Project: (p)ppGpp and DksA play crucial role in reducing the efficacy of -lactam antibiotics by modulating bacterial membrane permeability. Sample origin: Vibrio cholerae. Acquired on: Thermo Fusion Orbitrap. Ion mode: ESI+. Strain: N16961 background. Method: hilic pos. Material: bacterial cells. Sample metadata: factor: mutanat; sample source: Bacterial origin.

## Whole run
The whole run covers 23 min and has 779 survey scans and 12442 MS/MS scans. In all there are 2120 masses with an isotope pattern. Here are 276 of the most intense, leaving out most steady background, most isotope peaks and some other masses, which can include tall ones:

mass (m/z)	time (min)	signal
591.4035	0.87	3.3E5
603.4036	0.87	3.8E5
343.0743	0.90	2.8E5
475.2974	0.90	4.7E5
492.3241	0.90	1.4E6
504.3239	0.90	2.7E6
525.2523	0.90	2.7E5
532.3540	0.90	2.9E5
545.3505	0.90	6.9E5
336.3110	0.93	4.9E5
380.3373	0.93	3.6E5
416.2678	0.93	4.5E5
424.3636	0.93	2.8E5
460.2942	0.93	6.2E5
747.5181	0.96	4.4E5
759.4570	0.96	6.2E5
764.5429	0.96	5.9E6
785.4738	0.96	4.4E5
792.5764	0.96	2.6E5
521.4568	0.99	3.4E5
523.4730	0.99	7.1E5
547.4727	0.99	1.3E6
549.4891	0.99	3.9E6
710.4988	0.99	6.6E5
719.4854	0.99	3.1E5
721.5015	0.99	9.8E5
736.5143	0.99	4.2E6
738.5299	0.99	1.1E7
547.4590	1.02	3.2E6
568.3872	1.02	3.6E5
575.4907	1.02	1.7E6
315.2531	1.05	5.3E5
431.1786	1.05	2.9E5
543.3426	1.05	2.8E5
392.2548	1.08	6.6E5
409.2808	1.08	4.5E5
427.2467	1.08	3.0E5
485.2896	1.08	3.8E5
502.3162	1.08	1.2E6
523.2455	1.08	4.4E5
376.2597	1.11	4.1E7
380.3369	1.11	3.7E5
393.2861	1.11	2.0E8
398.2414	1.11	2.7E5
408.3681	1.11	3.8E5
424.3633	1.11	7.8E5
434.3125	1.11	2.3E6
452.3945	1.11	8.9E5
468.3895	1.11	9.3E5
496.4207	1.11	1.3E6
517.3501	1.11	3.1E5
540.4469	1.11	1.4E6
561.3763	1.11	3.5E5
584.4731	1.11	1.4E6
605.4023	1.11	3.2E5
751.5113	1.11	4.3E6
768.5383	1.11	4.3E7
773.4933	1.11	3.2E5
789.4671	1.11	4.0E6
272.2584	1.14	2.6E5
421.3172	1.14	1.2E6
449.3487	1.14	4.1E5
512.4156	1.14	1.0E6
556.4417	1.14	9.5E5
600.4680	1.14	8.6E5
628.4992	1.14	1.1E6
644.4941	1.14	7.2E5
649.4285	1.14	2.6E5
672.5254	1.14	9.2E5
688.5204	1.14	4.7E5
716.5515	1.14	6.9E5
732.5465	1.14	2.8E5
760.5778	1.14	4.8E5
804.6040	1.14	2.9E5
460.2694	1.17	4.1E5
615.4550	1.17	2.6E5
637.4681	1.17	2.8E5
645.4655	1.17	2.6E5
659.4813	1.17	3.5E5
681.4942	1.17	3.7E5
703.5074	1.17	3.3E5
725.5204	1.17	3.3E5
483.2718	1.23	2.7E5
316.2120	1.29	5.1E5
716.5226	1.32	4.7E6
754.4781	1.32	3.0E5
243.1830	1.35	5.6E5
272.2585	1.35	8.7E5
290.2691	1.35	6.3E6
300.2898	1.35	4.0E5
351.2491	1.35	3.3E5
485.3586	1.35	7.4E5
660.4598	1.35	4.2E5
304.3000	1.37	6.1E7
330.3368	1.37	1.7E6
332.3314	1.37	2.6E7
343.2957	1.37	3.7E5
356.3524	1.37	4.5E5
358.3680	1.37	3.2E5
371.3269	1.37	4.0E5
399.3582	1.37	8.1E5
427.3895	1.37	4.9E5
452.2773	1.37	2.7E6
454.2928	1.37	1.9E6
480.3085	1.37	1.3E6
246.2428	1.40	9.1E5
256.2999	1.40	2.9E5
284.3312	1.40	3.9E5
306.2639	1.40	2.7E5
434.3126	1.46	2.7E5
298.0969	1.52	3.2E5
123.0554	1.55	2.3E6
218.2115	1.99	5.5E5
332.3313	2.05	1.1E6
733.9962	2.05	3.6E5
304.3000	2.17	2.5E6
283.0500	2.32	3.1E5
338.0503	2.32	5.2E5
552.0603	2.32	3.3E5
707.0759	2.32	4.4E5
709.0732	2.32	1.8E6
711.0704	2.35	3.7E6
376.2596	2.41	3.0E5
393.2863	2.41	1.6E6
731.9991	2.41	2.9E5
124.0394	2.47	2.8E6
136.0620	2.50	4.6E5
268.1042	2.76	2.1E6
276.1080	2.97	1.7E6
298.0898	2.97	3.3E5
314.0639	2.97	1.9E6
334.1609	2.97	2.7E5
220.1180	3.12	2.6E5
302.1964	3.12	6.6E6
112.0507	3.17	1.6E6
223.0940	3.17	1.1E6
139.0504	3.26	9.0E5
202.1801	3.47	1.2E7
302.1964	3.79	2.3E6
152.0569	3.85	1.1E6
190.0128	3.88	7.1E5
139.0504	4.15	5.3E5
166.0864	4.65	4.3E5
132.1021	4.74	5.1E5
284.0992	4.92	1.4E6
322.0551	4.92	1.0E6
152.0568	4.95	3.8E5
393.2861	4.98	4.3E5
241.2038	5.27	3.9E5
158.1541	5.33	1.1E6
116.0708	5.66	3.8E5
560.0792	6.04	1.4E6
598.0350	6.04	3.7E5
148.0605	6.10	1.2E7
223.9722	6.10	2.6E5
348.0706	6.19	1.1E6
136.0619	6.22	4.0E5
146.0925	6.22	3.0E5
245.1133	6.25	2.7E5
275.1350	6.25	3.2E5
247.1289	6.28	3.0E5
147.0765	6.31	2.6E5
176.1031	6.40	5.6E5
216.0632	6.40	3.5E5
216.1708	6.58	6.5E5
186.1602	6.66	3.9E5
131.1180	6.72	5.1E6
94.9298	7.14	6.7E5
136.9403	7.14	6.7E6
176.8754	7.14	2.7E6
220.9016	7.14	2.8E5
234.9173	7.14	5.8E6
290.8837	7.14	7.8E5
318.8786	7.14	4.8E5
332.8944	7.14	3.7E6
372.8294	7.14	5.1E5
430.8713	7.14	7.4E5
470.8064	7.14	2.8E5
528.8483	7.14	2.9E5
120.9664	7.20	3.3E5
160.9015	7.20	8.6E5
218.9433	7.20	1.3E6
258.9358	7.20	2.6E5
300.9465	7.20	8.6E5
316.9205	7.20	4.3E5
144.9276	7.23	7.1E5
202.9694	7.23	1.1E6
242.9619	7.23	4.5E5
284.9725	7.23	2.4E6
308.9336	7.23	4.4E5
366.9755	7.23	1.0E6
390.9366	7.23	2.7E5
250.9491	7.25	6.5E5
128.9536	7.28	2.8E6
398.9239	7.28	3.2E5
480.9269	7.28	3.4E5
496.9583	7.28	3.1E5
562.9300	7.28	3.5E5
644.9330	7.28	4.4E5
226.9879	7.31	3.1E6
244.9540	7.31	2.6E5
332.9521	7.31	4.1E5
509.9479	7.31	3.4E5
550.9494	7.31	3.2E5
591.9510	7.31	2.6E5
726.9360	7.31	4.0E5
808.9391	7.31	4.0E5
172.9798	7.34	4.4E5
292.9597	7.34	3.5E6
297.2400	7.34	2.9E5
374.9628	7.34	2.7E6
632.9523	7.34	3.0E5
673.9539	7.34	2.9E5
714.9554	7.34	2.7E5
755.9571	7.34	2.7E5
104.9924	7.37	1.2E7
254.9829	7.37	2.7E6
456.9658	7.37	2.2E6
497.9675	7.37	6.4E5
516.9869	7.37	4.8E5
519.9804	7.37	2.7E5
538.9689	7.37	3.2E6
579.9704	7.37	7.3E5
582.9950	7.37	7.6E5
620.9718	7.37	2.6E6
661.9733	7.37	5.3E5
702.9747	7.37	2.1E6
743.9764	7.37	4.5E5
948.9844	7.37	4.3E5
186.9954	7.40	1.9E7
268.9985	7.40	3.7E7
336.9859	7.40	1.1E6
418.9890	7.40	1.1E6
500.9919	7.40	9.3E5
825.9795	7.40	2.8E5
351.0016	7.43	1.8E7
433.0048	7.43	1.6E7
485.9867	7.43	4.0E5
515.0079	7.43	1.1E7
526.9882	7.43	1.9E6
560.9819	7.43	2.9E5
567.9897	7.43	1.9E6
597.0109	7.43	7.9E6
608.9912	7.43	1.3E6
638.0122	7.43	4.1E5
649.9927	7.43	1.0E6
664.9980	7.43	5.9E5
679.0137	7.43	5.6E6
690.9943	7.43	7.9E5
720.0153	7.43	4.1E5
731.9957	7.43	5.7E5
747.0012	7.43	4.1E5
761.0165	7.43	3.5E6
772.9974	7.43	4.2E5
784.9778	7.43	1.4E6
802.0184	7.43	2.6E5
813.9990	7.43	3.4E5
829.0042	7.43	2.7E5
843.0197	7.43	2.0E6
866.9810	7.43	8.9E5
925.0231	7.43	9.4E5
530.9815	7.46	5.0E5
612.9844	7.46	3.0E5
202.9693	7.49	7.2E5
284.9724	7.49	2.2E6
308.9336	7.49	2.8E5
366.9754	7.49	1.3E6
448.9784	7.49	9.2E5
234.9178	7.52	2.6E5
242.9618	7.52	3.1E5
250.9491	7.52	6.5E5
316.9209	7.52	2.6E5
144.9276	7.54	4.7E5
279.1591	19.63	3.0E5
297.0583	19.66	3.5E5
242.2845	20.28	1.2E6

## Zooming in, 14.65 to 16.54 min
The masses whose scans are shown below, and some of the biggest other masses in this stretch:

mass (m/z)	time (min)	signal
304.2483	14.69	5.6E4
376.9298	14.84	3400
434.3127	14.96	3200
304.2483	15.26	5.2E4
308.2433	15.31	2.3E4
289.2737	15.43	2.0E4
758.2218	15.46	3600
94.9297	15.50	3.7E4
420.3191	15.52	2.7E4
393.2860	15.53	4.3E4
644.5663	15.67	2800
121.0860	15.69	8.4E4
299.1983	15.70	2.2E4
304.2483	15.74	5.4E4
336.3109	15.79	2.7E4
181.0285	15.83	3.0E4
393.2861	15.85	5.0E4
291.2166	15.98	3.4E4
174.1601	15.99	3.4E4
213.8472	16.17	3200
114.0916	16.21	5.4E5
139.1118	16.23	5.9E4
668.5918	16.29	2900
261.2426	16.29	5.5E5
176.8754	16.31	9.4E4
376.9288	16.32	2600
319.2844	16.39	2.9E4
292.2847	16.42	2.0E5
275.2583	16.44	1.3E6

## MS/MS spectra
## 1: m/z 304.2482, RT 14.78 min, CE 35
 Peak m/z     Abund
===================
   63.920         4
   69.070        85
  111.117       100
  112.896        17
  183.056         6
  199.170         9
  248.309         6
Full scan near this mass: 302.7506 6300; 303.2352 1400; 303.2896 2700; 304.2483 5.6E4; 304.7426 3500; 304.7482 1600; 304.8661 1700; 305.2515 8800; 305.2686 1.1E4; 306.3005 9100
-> 2,2,4-Trimethyl-1,3-pentadienol diisobutyrate, CC(C)C(=O)OCC(C)(C)C(OC(=O)C(C)C)C(C)C; C16H30O4, [M+NH4]+. No standard was run. Estimated probability 0.90. Class: Carboxylic acids and derivatives.
Possible structures for C16H30O4 [M+NH4]+ (probability):
- 2,2,4-Trimethyl-1,3-pentadienol diisobutyrate, CC(C)C(=O)OCC(C)(C)C(OC(=O)C(C)C)C(C)C: 0.90
- something else: 0.10

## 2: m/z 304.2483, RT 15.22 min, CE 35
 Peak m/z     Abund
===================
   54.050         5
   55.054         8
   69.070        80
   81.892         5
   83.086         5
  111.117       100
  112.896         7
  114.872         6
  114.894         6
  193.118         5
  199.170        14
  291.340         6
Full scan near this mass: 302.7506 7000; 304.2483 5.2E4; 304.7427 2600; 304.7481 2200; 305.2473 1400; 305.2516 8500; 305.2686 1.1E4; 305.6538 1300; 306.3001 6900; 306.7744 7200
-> Assigned product ions: 111.117 C8H15+, 69.070 C5H9+. 2,2,4-Trimethyl-1,3-pentadienol diisobutyrate, CC(C)C(=O)OCC(C)(C)C(OC(=O)C(C)C)C(C)C; C16H30O4, [M+NH4]+. No standard was run. Estimated probability 0.90. Class: Carboxylic acids and derivatives.
Possible structures for C16H30O4 [M+NH4]+ (probability):
- 2,2,4-Trimethyl-1,3-pentadienol diisobutyrate, CC(C)C(=O)OCC(C)(C)C(OC(=O)C(C)C)C(C)C: 0.90
- something else: 0.10

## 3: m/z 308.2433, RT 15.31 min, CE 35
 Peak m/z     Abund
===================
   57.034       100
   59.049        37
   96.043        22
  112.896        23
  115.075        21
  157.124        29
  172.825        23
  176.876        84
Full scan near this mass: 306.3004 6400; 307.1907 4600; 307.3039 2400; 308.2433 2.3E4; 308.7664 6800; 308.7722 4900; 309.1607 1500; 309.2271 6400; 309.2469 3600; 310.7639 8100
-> Best ion formula, uncertain: C15H34NO5+. Estimated probability 0.57.
Possible structures for C15H30O5 [M+NH4]+ (probability):
- C=CCOCC(C)OCC(C)OCC(C)OCC(C)O: 0.32
- 2-[2-[2-(2-prop-2-enoxypropoxy)propoxy]propoxy]propan-1-ol, C=CCOC(C)COC(C)COC(C)COC(C)CO: 0.05
- something else: 0.63

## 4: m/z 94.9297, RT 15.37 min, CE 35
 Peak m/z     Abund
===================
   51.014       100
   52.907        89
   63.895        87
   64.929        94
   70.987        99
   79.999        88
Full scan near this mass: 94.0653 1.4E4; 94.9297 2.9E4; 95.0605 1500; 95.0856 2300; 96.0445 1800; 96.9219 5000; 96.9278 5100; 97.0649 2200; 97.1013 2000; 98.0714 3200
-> Likely inorganic or metal-containing ion. Estimated probability 0.65.

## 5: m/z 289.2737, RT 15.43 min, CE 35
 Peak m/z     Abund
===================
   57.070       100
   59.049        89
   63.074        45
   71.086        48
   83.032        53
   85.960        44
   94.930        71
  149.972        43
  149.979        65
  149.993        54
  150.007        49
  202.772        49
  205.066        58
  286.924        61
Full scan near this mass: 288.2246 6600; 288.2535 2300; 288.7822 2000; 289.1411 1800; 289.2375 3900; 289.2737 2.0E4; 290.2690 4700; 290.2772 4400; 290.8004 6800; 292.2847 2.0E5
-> Best ion formula, uncertain: C17H37O3+. This scan alone may not settle the call. Much of the strong signal is not assigned to this ion.

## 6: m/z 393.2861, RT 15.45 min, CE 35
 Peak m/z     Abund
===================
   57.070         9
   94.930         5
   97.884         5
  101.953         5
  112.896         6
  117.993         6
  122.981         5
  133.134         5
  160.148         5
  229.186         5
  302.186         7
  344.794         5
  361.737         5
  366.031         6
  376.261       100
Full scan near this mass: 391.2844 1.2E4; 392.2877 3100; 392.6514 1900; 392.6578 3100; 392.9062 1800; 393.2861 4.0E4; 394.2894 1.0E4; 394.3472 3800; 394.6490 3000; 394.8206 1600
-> Losses from the precursor: NH3 to 376.261. [M+NH4]+ of C21H33N3O3; best candidate, uncertain: CC(C)(C)C(=O)Nc1cc(NC(=O)C(C)(C)C)cc(NC(=O)C(C)(C)C)c1. This scan alone may not settle the call. Estimated probability 0.55.
Possible structures for C21H33N3O3 [M+NH4]+ (probability):
- CC(C)(C)C(=O)Nc1cc(NC(=O)C(C)(C)C)cc(NC(=O)C(C)(C)C)c1: 0.55
- something else: 0.45

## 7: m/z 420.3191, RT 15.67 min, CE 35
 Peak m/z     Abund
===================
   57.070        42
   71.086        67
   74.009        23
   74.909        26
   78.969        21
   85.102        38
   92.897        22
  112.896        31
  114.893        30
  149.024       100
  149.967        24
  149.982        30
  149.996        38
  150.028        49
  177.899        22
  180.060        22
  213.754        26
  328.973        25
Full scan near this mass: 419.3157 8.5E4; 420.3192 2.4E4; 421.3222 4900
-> The ion is C26H43O4+. The selected precursor is its M+1 isotope peak.

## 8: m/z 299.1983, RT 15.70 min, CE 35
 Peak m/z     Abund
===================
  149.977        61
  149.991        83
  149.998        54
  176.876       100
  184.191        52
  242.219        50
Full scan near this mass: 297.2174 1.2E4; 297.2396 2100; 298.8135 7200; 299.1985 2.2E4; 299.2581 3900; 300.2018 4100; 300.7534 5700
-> The ion is C15H32KO3+. This ion alone may not settle the call. Much of the strong signal is not assigned to this ion.

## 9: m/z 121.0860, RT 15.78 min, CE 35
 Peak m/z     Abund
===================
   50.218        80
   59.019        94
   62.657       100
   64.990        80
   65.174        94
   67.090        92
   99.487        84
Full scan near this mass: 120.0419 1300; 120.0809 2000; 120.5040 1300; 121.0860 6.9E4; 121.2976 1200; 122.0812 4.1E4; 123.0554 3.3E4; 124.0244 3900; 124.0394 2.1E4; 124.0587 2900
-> Best ion formula, uncertain: C5H13O3+. Much of the strong signal is not assigned to this ion.

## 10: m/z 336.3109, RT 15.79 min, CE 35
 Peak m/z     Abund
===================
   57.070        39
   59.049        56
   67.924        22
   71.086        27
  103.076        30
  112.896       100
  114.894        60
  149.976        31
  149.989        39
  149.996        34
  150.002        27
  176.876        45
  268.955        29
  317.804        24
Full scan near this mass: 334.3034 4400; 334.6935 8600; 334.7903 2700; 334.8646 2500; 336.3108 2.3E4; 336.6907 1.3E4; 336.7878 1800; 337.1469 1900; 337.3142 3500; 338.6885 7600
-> Fragment formulas: 103.076 C5H11O2+, 71.086 C5H11+, 59.049 C3H7O+, 57.070 C4H9+. C18H42NO4+; most likely C18H38O4 as [M+NH4]+. No structure assigned. Much of the strong signal is not assigned to this ion.

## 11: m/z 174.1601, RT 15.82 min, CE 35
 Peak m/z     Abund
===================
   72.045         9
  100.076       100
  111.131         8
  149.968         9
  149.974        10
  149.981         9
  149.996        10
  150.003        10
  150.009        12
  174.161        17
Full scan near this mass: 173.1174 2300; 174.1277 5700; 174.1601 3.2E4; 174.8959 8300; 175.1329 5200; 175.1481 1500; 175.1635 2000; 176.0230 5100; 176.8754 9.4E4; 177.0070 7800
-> C8H20N3O+; most likely C8H19N3O as [M+H]+. No structure assigned. Estimated probability 0.88.
Possible structures for C8H19N3O [M+H]+ (probability):
- N-[3-(3-aminopropylamino)propyl]acetamide, CC(=O)NCCCNCCCN: 0.17
- something else: 0.83

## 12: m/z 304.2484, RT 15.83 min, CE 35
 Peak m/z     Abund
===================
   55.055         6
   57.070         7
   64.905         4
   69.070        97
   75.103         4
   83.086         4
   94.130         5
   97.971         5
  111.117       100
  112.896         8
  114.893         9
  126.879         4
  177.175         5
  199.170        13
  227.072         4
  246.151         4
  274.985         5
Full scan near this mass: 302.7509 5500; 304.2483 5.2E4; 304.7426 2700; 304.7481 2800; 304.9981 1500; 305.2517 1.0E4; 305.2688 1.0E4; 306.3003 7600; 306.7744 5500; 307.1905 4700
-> Fragment formulas: 199.170 C12H23O2+, 111.117 C8H15+, 69.070 C5H9+. [M+NH4]+ of C16H30O4, probably 2,2,4-Trimethyl-1,3-pentadienol diisobutyrate, CC(C)C(=O)OCC(C)(C)C(OC(=O)C(C)C)C(C)C. Estimated probability 0.89.
Possible structures for C16H30O4 [M+NH4]+ (probability):
- 2,2,4-Trimethyl-1,3-pentadienol diisobutyrate, CC(C)C(=O)OCC(C)(C)C(OC(=O)C(C)C)C(C)C: 0.89
- something else: 0.11

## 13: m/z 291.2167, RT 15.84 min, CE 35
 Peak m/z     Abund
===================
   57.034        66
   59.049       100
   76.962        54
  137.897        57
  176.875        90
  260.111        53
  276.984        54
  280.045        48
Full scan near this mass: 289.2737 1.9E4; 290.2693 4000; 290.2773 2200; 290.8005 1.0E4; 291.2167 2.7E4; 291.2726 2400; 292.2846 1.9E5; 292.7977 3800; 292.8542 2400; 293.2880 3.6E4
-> Best ion formula, uncertain: C15H31O5+. Much of the strong signal is not assigned to this ion.

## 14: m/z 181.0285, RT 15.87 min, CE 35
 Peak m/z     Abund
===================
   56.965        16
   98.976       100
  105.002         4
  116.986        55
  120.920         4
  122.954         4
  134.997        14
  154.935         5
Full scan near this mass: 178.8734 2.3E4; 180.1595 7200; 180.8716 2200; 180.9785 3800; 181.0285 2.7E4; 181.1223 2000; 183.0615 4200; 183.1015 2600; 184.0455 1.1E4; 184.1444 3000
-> Likely inorganic or metal-containing ion. Estimated probability 0.80.

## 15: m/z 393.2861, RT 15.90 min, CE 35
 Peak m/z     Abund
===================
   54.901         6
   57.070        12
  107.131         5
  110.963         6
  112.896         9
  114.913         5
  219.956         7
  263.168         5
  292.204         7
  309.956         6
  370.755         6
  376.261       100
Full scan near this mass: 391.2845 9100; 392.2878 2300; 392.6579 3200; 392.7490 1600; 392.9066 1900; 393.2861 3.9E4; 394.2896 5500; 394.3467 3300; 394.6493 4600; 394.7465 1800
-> Losses from the precursor: NH3 to 376.261. Best ion formula, uncertain: C21H37N4O3+. This scan alone may not settle the call. Estimated probability 0.85.

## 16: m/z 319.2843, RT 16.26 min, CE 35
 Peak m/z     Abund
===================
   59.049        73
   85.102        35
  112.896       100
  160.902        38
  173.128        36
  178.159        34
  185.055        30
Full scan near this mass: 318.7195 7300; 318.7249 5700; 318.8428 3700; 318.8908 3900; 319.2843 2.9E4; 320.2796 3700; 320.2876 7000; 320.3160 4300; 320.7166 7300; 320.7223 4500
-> Best ion formula, uncertain: C18H39O4+. This ion alone may not settle the call. Much of the strong signal is not assigned to this ion.

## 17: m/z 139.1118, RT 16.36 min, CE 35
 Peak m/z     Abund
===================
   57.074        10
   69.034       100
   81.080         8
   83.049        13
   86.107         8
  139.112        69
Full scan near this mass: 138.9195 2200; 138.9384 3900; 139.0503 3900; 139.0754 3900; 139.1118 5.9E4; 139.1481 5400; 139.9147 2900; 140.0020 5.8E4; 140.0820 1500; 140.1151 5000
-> Assigned ions: 83.049 C5H7O+, 69.034 C4H5O+. The ion is C9H15O+. Estimated probability 1.00.

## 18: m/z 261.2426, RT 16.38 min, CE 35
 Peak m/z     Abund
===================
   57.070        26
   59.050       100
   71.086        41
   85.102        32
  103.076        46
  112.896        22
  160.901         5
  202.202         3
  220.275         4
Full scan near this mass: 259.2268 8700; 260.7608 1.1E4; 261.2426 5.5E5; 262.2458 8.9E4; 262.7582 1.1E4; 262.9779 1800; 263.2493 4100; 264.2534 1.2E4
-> C15H33O3+; most likely C15H32O3 as [M+H]+. No structure assigned. Estimated probability 0.97.
Possible structures for C15H32O3 [M+H]+ (probability):
- 1-[2-(2-methoxyethoxy)ethoxy]decane, CCCCCCCCCCOCCOCCOC: 0.45
- something else: 0.55

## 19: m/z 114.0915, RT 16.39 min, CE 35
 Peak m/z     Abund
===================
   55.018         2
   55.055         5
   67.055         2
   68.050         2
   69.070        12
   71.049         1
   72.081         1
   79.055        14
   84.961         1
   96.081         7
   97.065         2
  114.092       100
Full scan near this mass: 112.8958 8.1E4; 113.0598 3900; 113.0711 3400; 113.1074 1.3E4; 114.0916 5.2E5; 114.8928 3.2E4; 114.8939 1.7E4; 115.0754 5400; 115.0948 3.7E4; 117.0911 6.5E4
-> The ion is C6H12NO+. Estimated probability 1.00.

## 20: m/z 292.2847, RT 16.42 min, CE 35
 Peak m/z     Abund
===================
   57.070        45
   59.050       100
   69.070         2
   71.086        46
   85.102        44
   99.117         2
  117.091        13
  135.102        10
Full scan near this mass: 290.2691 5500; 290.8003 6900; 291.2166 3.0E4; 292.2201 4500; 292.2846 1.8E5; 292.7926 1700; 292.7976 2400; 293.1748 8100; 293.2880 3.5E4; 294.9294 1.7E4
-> Assigned ions: 135.102 C6H15O3+, 117.091 C6H13O2+, 85.102 C6H13+, 71.086 C5H11+, 59.050 C3H7O+, 57.070 C4H9+. C16H38NO3+; most likely C16H34O3 as [M+NH4]+. No structure assigned. Estimated probability 0.95.

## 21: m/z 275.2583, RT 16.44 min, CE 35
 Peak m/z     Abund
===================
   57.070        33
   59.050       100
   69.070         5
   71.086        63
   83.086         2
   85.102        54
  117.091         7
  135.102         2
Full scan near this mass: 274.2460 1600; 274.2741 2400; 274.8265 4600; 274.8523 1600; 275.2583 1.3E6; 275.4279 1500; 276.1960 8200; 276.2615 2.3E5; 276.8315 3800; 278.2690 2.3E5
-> Fragments: 85.102 C6H13+, 71.086 C5H11+, 59.050 C3H7O+. C16H35O3+; most likely C16H34O3 as [M+H]+. No structure assigned. Estimated probability 0.99.
Possible structures for C16H34O3 [M+H]+ (probability):
- 1-(1-decoxypropan-2-yloxy)propan-2-ol, CCCCCCCCCCOCC(C)OCC(C)O: 0.11
- CC(C)CCCC(C)CCOCC(C)OCC(C)O (in silico): 0.08
- something else: 0.81

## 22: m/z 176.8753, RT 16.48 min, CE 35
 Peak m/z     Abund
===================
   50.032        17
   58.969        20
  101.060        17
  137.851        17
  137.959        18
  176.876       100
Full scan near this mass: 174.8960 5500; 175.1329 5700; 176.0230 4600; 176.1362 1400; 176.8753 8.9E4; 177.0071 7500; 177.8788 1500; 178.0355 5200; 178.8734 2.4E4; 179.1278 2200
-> Likely inorganic or metal-containing ion. Estimated probability 0.65.

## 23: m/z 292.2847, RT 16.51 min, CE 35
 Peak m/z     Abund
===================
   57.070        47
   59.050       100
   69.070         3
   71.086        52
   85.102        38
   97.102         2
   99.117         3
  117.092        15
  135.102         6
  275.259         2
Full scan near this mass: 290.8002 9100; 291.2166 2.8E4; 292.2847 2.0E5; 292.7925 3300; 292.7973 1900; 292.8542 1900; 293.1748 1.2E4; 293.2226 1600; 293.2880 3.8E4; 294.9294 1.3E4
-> C16H38NO3+; most likely C16H34O3 as [M+NH4]+. No structure assigned. Estimated probability 0.95.

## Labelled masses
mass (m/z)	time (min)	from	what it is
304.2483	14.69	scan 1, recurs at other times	2,2,4-Trimethyl-1,3-pentadienol diisobutyrate, C16H30O4 [M+NH4]+, usually a lab contaminant (perhaps background, or a peak's tail)
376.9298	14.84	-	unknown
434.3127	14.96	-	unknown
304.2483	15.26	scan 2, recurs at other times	2,2,4-Trimethyl-1,3-pentadienol diisobutyrate, C16H30O4 [M+NH4]+, usually a lab contaminant (perhaps background, or a peak's tail)
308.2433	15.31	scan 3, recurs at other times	tentatively C15H34NO5+ (perhaps background, or a peak's tail)
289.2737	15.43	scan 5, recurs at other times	tentatively C17H37O3+ (the spectrum may be mixed) (perhaps background, or a peak's tail)
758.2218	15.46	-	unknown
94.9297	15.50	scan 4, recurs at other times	probably an inorganic or metal-containing ion (perhaps background, or a peak's tail)
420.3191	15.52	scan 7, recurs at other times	perhaps an isotope peak of C26H43O4+ (perhaps background, or a peak's tail)
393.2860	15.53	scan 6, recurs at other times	tentatively CC(C)(C)C(=O)Nc1cc(NC(=O)C(C)(C)C)cc(NC(=O)C(C)(C)C)c1, C21H33N3O3 [M+NH4]+, usually a lab contaminant (perhaps background, or a peak's tail)
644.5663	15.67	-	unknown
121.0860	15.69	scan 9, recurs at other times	tentatively C5H13O3+ (the spectrum may be mixed) (perhaps background, or a peak's tail)
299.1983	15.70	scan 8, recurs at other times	probably C15H32KO3+ (the spectrum may be mixed) (perhaps background, or a peak's tail)
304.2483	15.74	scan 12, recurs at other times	likely 2,2,4-Trimethyl-1,3-pentadienol diisobutyrate, C16H30O4 [M+NH4]+, usually a lab contaminant (perhaps background, or a peak's tail)
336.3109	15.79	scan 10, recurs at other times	probably C18H38O4 [M+NH4]+ (the spectrum may be mixed) (perhaps background, or a peak's tail)
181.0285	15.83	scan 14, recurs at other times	probably an inorganic or metal-containing ion (perhaps background, or a peak's tail)
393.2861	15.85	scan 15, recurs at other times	tentatively C21H37N4O3+ (perhaps background, or a peak's tail)
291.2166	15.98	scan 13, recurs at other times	tentatively C15H31O5+ (the spectrum may be mixed) (perhaps background, or a peak's tail)
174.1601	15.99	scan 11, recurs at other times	probably C8H19N3O [M+H]+ (perhaps background, or a peak's tail)
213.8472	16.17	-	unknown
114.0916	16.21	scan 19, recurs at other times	C6H12NO+ (perhaps background, or a peak's tail)
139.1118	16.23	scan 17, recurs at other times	C9H15O+ (perhaps background, or a peak's tail)
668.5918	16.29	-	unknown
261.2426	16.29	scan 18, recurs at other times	probably C15H32O3 [M+H]+ (perhaps background, or a peak's tail)
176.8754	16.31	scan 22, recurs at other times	probably an inorganic or metal-containing ion (perhaps background, or a peak's tail)
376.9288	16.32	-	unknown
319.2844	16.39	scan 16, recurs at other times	tentatively C18H39O4+ (the spectrum may be mixed) (perhaps background, or a peak's tail)
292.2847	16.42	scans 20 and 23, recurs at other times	probably C16H34O3 [M+NH4]+ (perhaps background, or a peak's tail)
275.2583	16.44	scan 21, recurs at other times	probably C16H34O3 [M+H]+ (perhaps background, or a peak's tail)